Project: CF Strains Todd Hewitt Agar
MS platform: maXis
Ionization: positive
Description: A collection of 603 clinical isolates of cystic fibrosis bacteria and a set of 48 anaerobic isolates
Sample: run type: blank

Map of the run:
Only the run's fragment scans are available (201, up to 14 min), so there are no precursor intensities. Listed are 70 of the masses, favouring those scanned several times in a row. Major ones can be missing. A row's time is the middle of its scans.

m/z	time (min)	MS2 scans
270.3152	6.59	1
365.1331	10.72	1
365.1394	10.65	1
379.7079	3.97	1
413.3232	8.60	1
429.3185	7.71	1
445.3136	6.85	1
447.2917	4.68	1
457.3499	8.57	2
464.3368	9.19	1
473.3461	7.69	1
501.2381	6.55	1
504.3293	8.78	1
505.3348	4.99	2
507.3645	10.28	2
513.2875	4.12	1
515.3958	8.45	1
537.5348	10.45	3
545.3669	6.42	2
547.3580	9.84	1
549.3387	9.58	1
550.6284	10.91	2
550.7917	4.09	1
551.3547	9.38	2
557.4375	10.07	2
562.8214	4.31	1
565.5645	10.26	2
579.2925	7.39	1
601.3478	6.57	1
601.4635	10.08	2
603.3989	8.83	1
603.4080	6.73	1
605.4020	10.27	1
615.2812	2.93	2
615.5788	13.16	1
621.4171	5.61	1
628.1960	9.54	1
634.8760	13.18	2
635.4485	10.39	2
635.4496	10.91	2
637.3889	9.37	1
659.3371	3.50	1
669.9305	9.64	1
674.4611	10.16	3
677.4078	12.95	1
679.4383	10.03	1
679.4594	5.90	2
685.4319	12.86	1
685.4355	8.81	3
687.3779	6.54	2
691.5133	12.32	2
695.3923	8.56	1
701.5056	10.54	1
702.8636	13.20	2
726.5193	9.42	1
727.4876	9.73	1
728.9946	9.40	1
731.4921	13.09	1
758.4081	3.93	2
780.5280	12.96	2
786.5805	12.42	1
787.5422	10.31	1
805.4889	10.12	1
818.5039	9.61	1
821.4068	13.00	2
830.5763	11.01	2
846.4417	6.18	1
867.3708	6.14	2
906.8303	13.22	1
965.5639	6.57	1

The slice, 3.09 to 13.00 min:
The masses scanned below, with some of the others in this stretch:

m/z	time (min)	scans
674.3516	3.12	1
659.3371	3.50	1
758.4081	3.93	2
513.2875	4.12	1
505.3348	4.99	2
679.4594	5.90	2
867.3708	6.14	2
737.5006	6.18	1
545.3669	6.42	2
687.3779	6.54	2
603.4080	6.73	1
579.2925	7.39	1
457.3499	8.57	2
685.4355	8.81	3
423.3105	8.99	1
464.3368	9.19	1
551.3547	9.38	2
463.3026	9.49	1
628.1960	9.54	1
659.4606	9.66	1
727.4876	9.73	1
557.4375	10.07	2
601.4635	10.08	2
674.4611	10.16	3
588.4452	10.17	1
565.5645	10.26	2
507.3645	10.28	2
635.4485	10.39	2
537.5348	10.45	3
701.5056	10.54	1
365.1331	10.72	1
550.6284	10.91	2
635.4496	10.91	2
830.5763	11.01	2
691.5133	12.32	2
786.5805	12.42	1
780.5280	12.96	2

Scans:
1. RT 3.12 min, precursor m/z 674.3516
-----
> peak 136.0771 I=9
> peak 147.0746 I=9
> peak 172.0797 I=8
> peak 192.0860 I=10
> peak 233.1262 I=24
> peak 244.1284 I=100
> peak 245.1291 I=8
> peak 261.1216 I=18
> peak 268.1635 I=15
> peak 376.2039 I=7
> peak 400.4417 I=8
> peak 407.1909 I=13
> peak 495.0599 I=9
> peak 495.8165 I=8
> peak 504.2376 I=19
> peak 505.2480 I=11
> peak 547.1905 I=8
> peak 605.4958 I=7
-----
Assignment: Tentative composition C32H48N7O9+. (p = 0.58).
Fragment ions:
- 261.1216 = C14H17N2O3+
- 268.1635 = C13H22N3O3+
- 407.1909 = C19H27N4O6+
Candidates for C32H47N7O9 [M+H]+, with the chance of each:
- CC(N)C(=O)NC(C(=O)N1CCCC1C(=O)NC(Cc1ccc(O)cc1)C(=O)N1CCCC1C(=O)NC(CCC(N)=O)C(=O)O)C(C)C, p=0.20
- none of these, p=0.80

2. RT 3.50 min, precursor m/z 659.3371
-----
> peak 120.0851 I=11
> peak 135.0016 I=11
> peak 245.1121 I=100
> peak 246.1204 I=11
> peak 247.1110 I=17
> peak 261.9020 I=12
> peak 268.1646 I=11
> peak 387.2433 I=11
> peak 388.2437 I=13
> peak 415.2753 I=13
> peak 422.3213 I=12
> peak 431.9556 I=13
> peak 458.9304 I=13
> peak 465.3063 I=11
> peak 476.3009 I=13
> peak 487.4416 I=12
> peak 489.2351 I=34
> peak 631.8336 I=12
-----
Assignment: Tentative composition C27H47N8O11+. This spectrum alone may not be enough to confirm it. (p = 0.59).
Fragment ions:
- 268.1646 = C13H22N3O3+

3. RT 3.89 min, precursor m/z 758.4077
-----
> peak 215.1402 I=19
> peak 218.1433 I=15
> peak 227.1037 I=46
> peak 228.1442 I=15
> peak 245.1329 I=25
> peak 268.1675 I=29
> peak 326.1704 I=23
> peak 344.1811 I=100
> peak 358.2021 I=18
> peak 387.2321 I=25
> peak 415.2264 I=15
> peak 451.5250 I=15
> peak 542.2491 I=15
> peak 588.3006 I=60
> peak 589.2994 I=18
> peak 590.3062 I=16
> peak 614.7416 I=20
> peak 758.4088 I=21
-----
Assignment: C37H56N7O10+; most likely C37H55N7O10 as [M+H]+. No structure assigned. This scan alone may not settle the call. (p = 0.80).
Fragment ions:
- 228.1442 = C9H18N5O2+
- 268.1675 = C18H22NO+
- 542.2491 = C28H36N3O8+
- 758.4088 = C37H56N7O10+ precursor
Candidates for C37H55N7O10 [M+H]+, with the chance of each:
- CC(NC(=O)C(N)C(C)C)C(=O)N1CCCC1C(=O)NC(Cc1ccccc1)C(=O)N1CCCC1C(=O)NC(CCC(=O)O)C(=O)NC(C(=O)O)C(C)C (in silico), p=0.16
- none of these, p=0.84

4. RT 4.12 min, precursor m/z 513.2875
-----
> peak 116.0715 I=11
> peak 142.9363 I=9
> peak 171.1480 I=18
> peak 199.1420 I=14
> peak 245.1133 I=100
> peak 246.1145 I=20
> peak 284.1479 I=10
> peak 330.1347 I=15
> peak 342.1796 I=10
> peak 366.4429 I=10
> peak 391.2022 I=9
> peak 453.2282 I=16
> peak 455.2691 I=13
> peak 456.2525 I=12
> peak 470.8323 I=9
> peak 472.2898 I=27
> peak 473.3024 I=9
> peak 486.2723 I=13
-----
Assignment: Mass differences fit HCN to 486.2723. By mass alone: 116.0715 C5H10NO2+. No confident formula. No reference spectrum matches.

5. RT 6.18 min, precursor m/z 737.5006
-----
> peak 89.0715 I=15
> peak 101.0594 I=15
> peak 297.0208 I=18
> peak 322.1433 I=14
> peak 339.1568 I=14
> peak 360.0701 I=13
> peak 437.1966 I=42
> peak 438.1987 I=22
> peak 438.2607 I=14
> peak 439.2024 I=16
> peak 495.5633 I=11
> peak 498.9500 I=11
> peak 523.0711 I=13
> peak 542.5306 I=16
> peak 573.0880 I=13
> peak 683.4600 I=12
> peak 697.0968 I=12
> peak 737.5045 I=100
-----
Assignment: By mass alone: 89.0715 C3H9N2O+. No confident formula. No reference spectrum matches.

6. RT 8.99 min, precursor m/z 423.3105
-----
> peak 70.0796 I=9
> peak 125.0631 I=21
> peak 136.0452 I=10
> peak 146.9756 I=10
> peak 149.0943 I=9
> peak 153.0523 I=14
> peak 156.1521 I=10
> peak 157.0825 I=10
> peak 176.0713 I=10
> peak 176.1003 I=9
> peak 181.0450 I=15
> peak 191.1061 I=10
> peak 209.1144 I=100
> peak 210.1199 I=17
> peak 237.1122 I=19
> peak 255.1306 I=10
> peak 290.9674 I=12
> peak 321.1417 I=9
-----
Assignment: Tentative composition C25H43O5+. Some main peaks are unassigned, so the spectrum may be mixed.

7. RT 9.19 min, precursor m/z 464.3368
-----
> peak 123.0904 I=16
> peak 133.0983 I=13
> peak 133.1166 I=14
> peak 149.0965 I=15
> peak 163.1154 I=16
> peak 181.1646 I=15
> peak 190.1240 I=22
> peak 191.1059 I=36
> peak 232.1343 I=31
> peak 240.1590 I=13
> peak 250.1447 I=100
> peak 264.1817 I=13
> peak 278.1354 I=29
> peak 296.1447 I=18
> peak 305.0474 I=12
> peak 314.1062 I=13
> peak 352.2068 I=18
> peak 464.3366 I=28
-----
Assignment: Tentative composition C27H46NO5+. (p = 0.66).
Fragment ions:
- 149.0965 = C10H13O+
- 191.1059 = C12H15O2+
- 232.1343 = C14H18NO2+
- 240.1590 = C13H22NO3+
- 250.1447 = C14H20NO3+
- 264.1817 = C12H26NO5+
- 278.1354 = C15H20NO4+
- 464.3366 = C27H46NO5+ precursor

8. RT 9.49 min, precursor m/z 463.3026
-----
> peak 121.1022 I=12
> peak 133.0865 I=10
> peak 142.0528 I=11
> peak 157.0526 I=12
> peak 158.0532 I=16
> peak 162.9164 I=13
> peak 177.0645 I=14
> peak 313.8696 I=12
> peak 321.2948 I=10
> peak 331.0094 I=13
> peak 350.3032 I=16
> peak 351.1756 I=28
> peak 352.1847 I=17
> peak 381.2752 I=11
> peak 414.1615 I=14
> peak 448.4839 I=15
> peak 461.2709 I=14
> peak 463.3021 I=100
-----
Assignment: Tentative composition C25H44NaO6+.

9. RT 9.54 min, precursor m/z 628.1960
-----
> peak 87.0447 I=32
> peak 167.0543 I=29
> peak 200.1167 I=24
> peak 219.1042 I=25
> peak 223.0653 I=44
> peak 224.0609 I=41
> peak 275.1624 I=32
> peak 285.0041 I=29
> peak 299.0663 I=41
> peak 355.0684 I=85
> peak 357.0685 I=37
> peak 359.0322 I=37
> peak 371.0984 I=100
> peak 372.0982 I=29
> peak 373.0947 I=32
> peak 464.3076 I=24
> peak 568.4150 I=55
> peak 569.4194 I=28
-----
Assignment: By mass alone: 87.0447 C4H7O2+. No confident formula. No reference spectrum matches.

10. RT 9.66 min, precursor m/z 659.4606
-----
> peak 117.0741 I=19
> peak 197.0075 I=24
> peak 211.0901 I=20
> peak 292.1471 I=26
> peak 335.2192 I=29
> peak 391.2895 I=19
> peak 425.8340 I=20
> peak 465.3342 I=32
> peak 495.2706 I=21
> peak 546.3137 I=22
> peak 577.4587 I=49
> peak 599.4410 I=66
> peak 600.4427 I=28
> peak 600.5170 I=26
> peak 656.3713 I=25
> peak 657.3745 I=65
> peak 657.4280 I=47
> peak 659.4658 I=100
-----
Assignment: Mass differences fit C2H4O2 to 599.4410. No confident formula. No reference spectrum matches.

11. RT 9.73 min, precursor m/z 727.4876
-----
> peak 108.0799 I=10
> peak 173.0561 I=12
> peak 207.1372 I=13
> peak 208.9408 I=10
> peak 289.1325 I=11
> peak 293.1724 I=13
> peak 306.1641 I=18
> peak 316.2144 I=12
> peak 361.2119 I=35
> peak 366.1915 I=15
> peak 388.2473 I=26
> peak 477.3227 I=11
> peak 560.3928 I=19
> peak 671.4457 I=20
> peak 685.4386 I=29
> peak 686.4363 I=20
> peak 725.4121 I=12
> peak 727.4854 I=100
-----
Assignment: Mass differences fit C3H6 to 685.4386. No confident formula. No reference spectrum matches.

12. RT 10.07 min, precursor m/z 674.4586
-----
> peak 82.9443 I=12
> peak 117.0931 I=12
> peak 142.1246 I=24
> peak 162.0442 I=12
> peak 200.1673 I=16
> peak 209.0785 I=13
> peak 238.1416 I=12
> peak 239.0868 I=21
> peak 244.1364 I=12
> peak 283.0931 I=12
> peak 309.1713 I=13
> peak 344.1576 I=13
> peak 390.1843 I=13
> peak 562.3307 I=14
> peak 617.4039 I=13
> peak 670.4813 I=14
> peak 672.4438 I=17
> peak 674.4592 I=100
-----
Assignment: Tentative composition C39H64NO8+. This spectrum alone may not be enough to confirm it.

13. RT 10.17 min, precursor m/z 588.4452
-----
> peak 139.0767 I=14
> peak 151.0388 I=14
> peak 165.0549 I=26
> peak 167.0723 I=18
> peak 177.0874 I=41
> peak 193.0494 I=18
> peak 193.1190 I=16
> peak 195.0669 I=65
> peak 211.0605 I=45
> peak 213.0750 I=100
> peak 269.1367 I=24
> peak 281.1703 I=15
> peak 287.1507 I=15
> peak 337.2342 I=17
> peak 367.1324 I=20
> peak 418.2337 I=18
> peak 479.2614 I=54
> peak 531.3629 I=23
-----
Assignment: Tentative composition C32H62NO8+. Another ion of the same compound would help confirm this.

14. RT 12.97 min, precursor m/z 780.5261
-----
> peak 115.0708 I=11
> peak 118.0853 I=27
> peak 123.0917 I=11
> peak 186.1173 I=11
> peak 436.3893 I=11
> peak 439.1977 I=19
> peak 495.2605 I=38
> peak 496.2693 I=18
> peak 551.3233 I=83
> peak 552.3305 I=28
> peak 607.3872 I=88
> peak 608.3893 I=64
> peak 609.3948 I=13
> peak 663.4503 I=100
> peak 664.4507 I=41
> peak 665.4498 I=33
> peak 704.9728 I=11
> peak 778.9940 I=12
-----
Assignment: By mass alone: 123.0917 C7H11N2+, 118.0853 C5H12NO2+. No confident formula. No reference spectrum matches.

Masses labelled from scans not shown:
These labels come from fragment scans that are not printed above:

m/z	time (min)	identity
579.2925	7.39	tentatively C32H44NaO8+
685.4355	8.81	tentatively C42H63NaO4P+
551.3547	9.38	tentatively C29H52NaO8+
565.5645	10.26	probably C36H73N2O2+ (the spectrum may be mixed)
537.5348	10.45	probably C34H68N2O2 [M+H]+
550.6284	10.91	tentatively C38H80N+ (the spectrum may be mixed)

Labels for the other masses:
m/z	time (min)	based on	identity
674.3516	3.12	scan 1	tentatively C32H48N7O9+
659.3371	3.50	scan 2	tentatively C27H47N8O11+
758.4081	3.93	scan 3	probably C37H55N7O10 [M+H]+
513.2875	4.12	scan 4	unknown
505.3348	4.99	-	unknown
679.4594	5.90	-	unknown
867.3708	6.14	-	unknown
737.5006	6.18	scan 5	unknown
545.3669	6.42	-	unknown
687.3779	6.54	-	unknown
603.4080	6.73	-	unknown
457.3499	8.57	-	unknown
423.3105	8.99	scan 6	tentatively C25H43O5+ (the spectrum may be mixed)
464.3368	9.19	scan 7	tentatively C27H46NO5+
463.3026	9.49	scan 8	tentatively C25H44NaO6+
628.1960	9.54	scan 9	unknown
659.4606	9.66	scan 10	unknown
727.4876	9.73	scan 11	unknown
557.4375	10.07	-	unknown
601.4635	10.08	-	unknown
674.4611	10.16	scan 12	tentatively C39H64NO8+
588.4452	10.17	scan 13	tentatively C32H62NO8+
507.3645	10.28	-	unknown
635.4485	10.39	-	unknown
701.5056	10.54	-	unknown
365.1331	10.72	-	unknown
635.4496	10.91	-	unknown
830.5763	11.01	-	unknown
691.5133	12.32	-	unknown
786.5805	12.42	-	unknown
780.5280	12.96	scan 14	unknown